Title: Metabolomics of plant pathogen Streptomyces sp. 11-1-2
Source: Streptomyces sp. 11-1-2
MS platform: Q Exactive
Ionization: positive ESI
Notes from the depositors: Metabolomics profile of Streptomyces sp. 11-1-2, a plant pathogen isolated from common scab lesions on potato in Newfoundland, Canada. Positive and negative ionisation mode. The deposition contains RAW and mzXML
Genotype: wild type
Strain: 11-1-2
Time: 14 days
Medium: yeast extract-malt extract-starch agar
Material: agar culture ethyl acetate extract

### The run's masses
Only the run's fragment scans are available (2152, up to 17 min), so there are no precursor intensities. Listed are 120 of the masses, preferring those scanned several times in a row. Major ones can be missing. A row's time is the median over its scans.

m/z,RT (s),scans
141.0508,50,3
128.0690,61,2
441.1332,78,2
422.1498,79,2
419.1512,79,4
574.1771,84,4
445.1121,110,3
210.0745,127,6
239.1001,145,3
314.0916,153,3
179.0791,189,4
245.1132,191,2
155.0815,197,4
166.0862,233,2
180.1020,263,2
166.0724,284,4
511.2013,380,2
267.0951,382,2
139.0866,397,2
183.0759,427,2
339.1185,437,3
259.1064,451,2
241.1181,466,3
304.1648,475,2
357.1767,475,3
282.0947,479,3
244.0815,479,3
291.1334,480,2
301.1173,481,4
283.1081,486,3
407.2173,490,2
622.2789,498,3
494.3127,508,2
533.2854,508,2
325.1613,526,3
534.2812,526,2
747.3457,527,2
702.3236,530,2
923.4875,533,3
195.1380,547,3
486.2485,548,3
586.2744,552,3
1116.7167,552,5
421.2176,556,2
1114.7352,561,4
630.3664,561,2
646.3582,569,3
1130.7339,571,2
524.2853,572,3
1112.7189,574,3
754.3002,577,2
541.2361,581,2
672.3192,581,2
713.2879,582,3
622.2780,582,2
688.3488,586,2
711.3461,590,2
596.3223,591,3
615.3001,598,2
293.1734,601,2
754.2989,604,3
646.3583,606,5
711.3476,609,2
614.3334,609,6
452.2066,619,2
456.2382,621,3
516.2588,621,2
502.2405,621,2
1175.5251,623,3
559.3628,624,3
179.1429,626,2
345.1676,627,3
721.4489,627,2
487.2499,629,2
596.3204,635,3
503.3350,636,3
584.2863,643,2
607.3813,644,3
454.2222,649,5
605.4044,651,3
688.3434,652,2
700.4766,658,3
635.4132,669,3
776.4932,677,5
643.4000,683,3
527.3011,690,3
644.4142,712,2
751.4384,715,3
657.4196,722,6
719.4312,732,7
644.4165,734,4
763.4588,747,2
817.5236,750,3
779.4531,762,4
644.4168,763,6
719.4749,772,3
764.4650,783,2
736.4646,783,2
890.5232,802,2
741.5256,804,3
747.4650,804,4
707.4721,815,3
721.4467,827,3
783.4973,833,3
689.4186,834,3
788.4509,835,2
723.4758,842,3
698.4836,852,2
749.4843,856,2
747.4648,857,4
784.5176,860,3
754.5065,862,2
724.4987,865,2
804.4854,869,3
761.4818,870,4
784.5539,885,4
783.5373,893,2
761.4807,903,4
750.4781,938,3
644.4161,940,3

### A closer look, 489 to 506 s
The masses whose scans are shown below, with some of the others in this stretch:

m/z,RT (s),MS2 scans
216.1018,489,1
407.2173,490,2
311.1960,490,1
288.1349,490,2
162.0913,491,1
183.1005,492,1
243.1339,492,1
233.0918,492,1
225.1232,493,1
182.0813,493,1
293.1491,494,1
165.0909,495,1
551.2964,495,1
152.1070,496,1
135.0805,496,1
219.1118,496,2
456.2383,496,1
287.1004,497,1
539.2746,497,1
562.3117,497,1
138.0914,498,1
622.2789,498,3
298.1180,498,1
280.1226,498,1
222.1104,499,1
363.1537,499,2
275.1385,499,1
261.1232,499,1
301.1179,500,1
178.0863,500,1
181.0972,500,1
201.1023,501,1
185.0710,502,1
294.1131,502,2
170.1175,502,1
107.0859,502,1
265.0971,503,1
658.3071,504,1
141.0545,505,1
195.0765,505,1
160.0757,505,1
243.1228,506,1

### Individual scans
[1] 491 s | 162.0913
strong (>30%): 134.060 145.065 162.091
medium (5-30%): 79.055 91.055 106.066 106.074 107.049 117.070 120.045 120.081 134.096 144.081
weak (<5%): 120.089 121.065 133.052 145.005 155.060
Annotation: Ion formula C10H12NO+; adduct and structure open.
Assigned peaks:
- 79.055: C6H7+
- 91.055: C7H7+
- 106.066: C7H8N+
- 107.049: C7H7O+
- 117.070: C9H9+
- 120.045: C7H6NO+
- 120.081: C8H10N+
- 121.065: C8H9O+
- 134.060: C8H8NO+
- 134.096: C9H12N+
- 144.081: C10H10N+
- 145.065: C10H9O+
- 162.091: C10H12NO+ precursor

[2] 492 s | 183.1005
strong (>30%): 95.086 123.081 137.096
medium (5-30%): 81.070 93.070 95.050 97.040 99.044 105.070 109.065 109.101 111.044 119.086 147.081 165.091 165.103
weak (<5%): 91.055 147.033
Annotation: Mass differences fit CH2O2 to 137.096, C2H4O2 to 123.081, CH2O2 + H2O to 119.086, C2H2O3 to 109.101. By mass alone: 137.096 C9H13O+, 123.081 C8H11O+, 119.086 C9H11+, 111.044 C6H7O2+, 109.101 C8H13+, 109.065 C7H9O+, 105.070 C8H9+, 99.044 C5H7O2+, 95.086 C7H11+, 95.050 C6H7O+, 93.070 C7H9+, 81.070 C6H9+.

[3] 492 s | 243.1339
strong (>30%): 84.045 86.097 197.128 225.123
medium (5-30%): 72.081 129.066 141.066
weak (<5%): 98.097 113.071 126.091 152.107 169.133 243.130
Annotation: Likely formula C11H18N2O4 ([M+H]+, ion C11H19N2O4+).
Structure candidates for C11H18N2O4 [M+H]+, most likely first:
- 3-(5-butan-2-yl-3,6-dioxopiperazin-2-yl)propanoic acid, CCC(C)C1NC(=O)C(CCC(=O)O)NC1=O, p=4%
- PyroglutamylIsoleucine, CCC(C)C(NC(=O)C1CCC(=O)N1)C(=O)O, p=4%
- Pyroglutamylleucine, CC(C)CC(NC(=O)C1CCC(=O)N1)C(=O)O, p=4%
- none of these, p=88%
Assigned peaks:
- 72.081: C4H10N+
- 84.045: C4H6NO+
- 86.097: C5H12N+
- 129.066: C5H9N2O2+
- 141.066: C6H9N2O2+
- 197.128: C10H17N2O2+

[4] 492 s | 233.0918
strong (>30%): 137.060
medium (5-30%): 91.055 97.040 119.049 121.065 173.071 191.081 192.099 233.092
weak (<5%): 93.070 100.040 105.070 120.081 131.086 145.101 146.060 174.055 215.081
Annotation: Best ion formula, uncertain: C12H13N2O3+.
Assigned peaks:
- 91.055: C7H7+
- 97.040: C4H5N2O+
- 100.040: C4H6NO2+
- 119.049: C8H7O+
- 121.065: C8H9O+
- 137.060: C8H9O2+
- 173.071: C10H9N2O+
- 233.092: C12H13N2O3+ precursor

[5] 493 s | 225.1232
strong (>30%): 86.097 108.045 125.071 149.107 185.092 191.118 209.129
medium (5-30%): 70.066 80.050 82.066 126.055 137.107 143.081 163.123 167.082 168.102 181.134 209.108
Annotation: Best ion formula, uncertain: C11H17N2O3+.
Assigned peaks:
- 70.066: C4H8N+
- 80.050: C5H6N+
- 82.066: C5H8N+
- 86.097: C5H12N+
- 108.045: C6H6NO+
- 125.071: C6H9N2O+
- 126.055: C6H8NO2+
- 137.107: C8H13N2+
- 143.081: C6H11N2O2+
- 149.107: C9H13N2+
- 163.123: C10H15N2+
- 167.082: C8H11N2O2+
- 168.102: C9H14NO2+
- 181.134: C10H17N2O+
- 185.092: C8H13N2O3+

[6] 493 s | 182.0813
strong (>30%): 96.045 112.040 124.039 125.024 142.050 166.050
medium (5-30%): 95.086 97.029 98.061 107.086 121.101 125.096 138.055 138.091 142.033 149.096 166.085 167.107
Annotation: Ion formula C9H12NO3+; adduct and structure open.
Assigned peaks:
- 95.086: C7H11+
- 96.045: C5H6NO+
- 97.029: C5H5O2+
- 98.061: C5H8NO+
- 107.086: C8H11+
- 112.040: C5H6NO2+
- 124.039: C6H6NO2+
- 125.024: C6H5O3+
- 138.055: C7H8NO2+
- 138.091: C8H12NO+
- 142.050: C6H8NO3+
- 166.050: C8H8NO3+

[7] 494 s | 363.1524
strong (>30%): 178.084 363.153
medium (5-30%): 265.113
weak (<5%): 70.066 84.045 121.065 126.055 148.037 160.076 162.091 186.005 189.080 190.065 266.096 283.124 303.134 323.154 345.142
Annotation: Formula candidates: C16H24N2NaO6+ 0.12.

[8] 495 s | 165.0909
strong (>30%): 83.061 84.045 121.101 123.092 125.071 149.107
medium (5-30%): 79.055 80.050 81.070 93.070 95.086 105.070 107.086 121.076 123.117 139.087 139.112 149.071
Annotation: Likely formula C10H12O2 ([M+H]+, ion C10H13O2+). Much of the strong signal is not assigned to this ion.

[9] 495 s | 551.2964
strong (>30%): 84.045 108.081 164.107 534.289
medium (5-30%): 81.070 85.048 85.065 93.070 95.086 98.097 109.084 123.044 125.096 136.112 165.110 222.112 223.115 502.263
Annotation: By mass alone: 164.107 C10H14NO+, 136.112 C9H14N+, 125.096 C8H13O+, 123.044 C7H7O2+, 108.081 C7H10N+, 98.097 C6H12N+, 95.086 C7H11+, 93.070 C7H9+, 85.065 C5H9O+, 84.045 C4H6NO+, 81.070 C6H9+.

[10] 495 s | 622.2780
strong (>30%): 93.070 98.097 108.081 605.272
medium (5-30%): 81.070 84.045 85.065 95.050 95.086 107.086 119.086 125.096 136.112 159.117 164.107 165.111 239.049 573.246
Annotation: By mass alone: 164.107 C10H14NO+, 159.117 C12H15+, 136.112 C9H14N+, 125.096 C8H13O+, 119.086 C9H11+, 108.081 C7H10N+, 98.097 C6H12N+, 95.086 C7H11+, 95.050 C6H7O+, 93.070 C7H9+, 85.065 C5H9O+, 84.045 C4H6NO+, 81.070 C6H9+.

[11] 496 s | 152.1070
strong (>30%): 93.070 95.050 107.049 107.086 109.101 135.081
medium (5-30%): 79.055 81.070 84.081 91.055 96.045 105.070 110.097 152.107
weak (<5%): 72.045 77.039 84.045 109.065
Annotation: Ion formula C9H14NO+; adduct and structure open.
Assigned peaks:
- 79.055: C6H7+
- 81.070: C6H9+
- 84.045: C4H6NO+
- 84.081: C5H10N+
- 91.055: C7H7+
- 93.070: C7H9+
- 95.050: C6H7O+
- 96.045: C5H6NO+
- 105.070: C8H9+
- 107.049: C7H7O+
- 107.086: C8H11+
- 109.101: C8H13+
- 110.097: C7H12N+
- 135.081: C9H11O+
- 152.107: C9H14NO+ precursor

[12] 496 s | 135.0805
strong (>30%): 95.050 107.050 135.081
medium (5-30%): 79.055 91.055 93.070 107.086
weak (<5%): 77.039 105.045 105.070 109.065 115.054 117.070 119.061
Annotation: Ion formula C9H11O+; adduct and structure open.
Assigned peaks:
- 79.055: C6H7+
- 91.055: C7H7+
- 93.070: C7H9+
- 95.050: C6H7O+
- 105.070: C8H9+
- 107.050: C7H7O+
- 107.086: C8H11+
- 135.081: C9H11O+ precursor

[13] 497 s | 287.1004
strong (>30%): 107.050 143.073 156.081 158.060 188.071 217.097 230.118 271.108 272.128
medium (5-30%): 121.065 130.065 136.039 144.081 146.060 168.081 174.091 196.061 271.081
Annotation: Ion formula C13H16N2NaO4+; adduct and structure open. Another ion of the same compound would help confirm this.
Assigned peaks:
- 107.050: C7H7O+
- 121.065: C8H9O+
- 130.065: C9H8N+
- 136.039: C7H6NO2+
- 143.073: C10H9N+•
- 144.081: C10H10N+
- 146.060: C9H8NO+
- 156.081: C11H10N+
- 158.060: C10H8NO+
- 168.081: C12H10N+
- 174.091: C11H12NO+
- 188.071: C11H10NO2+
- 196.061: C9H10NO4+
- 217.097: C12H13N2O2+
- 271.081: C13H14NNaO4+•

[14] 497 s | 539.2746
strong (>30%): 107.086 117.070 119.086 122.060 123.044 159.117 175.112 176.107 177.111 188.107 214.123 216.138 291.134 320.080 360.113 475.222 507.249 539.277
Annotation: Mass differences fit CH4O to 507.249. Formula candidates: C30H39N2O7+ 0.52. Under C30H39N2O7+: fragment formulas: 507.249 C29H35N2O6+, 475.222 C28H31N2O5+, 291.134 C15H19N2O4+, 216.138 C14H18NO+, 214.123 C14H16NO+, 188.107 C12H14NO+, 176.107 C11H14NO+, 175.112 C12H15O+, 159.117 C12H15+, 123.044 C7H7O2+, 122.060 C7H8NO+, 119.086 C9H11+, 117.070 C9H9+, 107.086 C8H11+.

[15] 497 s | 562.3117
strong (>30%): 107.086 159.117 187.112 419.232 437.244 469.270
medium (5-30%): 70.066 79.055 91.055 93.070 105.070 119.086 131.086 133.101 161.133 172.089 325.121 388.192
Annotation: [M+H]+ of C29H43N3O8; a weak lead is CNc1c(O)cc2c(O)c1CC(C)CC(OC)C(O)C(C)C=C(C)C(OC(N)=O)C(OC)C=CC=C(C)C(=O)N2 or something close to it.
Assigned peaks:
- 70.066: C4H8N+
- 79.055: C6H7+
- 91.055: C7H7+
- 93.070: C7H9+
- 105.070: C8H9+
- 107.086: C8H11+
- 119.086: C9H11+
- 131.086: C10H11+
- 133.101: C10H13+
- 159.117: C12H15+
- 161.133: C12H17+
- 172.089: C12H12O+•
- 187.112: C13H15O+
- 419.232: C26H31N2O3+
- 437.244: C26H33N2O4+
- 469.270: C27H37N2O5+

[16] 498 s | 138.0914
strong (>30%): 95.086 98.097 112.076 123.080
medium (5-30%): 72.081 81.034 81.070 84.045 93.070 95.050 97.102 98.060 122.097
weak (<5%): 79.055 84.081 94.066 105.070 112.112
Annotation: Ion formula C8H12NO+; adduct and structure open.
Assigned peaks:
- 72.081: C4H10N+
- 81.034: C5H5O+
- 81.070: C6H9+
- 84.045: C4H6NO+
- 93.070: C7H9+
- 95.050: C6H7O+
- 95.086: C7H11+
- 98.060: C5H8NO+
- 112.076: C6H10NO+

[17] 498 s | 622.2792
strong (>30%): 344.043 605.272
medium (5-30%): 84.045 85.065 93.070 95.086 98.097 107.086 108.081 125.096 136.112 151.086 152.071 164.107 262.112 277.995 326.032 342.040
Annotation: By mass alone: 164.107 C10H14NO+, 152.071 C8H10NO2+, 151.086 C8H11N2O+, 136.112 C9H14N+, 125.096 C8H13O+, 108.081 C7H10N+, 107.086 C8H11+, 98.097 C6H12N+, 95.086 C7H11+, 93.070 C7H9+, 85.065 C5H9O+, 84.045 C4H6NO+.

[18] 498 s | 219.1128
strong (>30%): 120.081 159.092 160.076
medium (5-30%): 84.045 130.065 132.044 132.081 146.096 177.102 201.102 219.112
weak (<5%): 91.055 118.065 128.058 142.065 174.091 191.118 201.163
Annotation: Ion formula C12H15N2O2+; adduct and structure open.
Assigned peaks:
- 84.045: C4H6NO+
- 120.081: C8H10N+
- 130.065: C9H8N+
- 132.044: C8H6NO+
- 132.081: C9H10N+
- 146.096: C10H12N+
- 159.092: C10H11N2+
- 160.076: C10H10NO+
- 177.102: C10H13N2O+
- 191.118: C11H15N2O+
- 201.102: C12H13N2O+
- 219.112: C12H15N2O2+ precursor

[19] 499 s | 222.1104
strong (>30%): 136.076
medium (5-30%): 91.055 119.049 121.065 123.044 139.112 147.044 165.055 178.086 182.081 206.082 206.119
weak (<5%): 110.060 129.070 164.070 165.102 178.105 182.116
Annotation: By mass alone: 139.112 C9H15O+.

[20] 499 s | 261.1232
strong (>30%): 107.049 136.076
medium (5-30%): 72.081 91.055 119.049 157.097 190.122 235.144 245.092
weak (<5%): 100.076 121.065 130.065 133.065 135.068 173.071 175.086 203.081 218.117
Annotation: Likely formula C14H16N2O3 ([M+H]+, ion C14H17N2O3+).
Assigned peaks:
- 72.081: C4H10N+
- 91.055: C7H7+
- 100.076: C5H10NO+
- 107.049: C7H7O+
- 119.049: C8H7O+
- 136.076: C8H10NO+
- 157.097: C7H13N2O2+
- 190.122: C12H16NO+
- 218.117: C13H16NO2+
- 245.092: C13H13N2O3+

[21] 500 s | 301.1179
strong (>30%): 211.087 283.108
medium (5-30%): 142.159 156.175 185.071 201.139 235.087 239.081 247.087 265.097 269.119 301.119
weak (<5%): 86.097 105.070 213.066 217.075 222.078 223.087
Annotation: [M+H]+ of C16H16N2O4; best candidate, uncertain: 3,4,5-trihydroxy-1-(9H-pyrido[3,4-b]indol-1-yl)pentan-1-one, O=C(CC(O)C(O)CO)c1nccc2c1[nH]c1ccccc12.
Structure candidates for C16H16N2O4 [M+H]+, most likely first:
- 3,4,5-trihydroxy-1-(9H-pyrido[3,4-b]indol-1-yl)pentan-1-one, O=C(CC(O)C(O)CO)c1nccc2c1[nH]c1ccccc12, p=61%
- 3,4,5-trihydroxy-2-(9H-pyrido[3,4-b]indol-1-yl)pentanal, O=CC(c1nccc2c1[nH]c1ccccc12)C(O)C(O)CO, p=3%
- none of these, p=36%
Assigned peaks:
- 185.071: C11H9N2O+
- 201.139: C13H17N2+
- 211.087: C13H11N2O+
- 213.066: C12H9N2O2+
- 235.087: C15H11N2O+
- 239.081: C14H11N2O2+
- 247.087: C16H11N2O+
- 265.097: C16H13N2O2+
- 283.108: C16H15N2O3+
- 301.119: C16H17N2O4+ precursor

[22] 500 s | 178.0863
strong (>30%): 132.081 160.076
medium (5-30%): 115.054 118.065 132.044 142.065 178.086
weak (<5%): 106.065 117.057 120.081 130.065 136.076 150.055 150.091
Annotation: Ion formula C10H12NO2+; adduct and structure open.
Assigned peaks:
- 115.054: C9H7+
- 118.065: C8H8N+
- 132.044: C8H6NO+
- 132.081: C9H10N+
- 142.065: C10H8N+
- 160.076: C10H10NO+
- 178.086: C10H12NO2+ precursor

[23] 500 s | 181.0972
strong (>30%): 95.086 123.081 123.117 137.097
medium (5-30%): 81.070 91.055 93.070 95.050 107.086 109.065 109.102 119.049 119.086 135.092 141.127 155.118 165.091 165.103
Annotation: Best ion formula, uncertain: C9H13N2O2+.
Assigned peaks:
- 81.070: C6H9+
- 91.055: C7H7+
- 93.070: C7H9+
- 95.050: C6H7O+
- 95.086: C7H11+
- 107.086: C8H11+
- 109.065: C7H9O+
- 109.102: C8H13+
- 119.049: C8H7O+
- 123.081: C8H11O+
- 135.092: C8H11N2+

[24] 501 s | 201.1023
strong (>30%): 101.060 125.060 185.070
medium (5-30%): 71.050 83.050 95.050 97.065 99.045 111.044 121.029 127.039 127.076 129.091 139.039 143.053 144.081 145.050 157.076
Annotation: Best ion formula, uncertain: C12H13N2O+. Another ion of the same compound would help confirm this. Much of the strong signal is not assigned to this ion.

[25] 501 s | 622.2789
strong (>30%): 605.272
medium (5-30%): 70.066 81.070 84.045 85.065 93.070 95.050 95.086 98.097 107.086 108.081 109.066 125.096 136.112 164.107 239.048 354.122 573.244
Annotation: By mass alone: 164.107 C10H14NO+, 136.112 C9H14N+, 125.096 C8H13O+, 108.081 C7H10N+, 107.086 C8H11+, 98.097 C6H12N+, 95.086 C7H11+, 93.070 C7H9+, 84.045 C4H6NO+, 81.070 C6H9+.

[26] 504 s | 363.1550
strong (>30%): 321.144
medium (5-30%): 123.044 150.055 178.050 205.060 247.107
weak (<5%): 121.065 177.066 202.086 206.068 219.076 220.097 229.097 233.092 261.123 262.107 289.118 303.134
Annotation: Best ion formula, uncertain: C18H23N2O6+.
Assigned peaks:
- 123.044: C7H7O2+
- 150.055: C8H8NO2+
- 178.050: C9H8NO3+
- 205.060: C10H9N2O3+
- 233.092: C12H13N2O3+
- 247.107: C13H15N2O3+
- 303.134: C16H19N2O4+
- 321.144: C16H21N2O5+

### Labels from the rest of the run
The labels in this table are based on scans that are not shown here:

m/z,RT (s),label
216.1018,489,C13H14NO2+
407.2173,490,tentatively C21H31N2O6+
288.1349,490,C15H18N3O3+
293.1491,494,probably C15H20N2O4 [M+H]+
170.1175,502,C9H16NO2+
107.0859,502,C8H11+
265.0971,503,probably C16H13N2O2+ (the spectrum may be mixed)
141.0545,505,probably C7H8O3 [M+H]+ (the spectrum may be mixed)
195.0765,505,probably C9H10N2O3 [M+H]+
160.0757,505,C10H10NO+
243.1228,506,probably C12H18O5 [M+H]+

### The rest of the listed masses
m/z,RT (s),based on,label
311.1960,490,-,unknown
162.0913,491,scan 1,C10H12NO+
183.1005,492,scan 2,unknown
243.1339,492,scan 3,probably C11H18N2O4 [M+H]+
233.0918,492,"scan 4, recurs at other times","tentatively C12H13N2O3+ (perhaps background, or a peak's tail)"
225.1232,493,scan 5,tentatively C11H17N2O3+
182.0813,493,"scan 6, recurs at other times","C9H12NO3+ (perhaps background, or a peak's tail)"
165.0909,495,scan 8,probably C10H12O2 [M+H]+ (the spectrum may be mixed)
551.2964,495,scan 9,unknown
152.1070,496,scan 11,C9H14NO+
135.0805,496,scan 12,C9H11O+
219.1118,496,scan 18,C12H15N2O2+
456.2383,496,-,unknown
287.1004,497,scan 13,probably C13H16N2NaO4+
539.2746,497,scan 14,unknown
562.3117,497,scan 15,"tentatively CNc1c(O)cc2c(O)c1CC(C)CC(OC)C(O)C(C)C=C(C)C(OC(N)=O)C(OC)C=CC=C(C)C(=O)N2 or an isomer, C29H43N3O8 [M+H]+"
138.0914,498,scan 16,C8H12NO+
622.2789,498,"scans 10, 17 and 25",unknown
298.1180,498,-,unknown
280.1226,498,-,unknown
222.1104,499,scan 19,unknown
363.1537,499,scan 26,tentatively C18H23N2O6+
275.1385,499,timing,probably [M+H-H2O]+ of the molecule that gives 293.1491 (C15H20N2O4)
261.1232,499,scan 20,probably C14H16N2O3 [M+H]+
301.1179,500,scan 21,"tentatively 3,4,5-trihydroxy-1-(9H-pyrido[3,4-b]indol-1-yl)pentan-1-one, C16H16N2O4 [M+H]+"
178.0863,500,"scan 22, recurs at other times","C10H12NO2+ (perhaps background, or a peak's tail)"
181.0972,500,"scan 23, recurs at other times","tentatively C9H13N2O2+ (perhaps background, or a peak's tail)"
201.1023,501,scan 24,tentatively C12H13N2O+ (the spectrum may be mixed)
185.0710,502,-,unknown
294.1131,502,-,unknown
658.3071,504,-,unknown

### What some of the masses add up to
- At 494 s, 2 masses probably come from one molecule, C15H20N2O4: 293.1491 [M+H]+ and 275.1385 [M+H-H2O]+.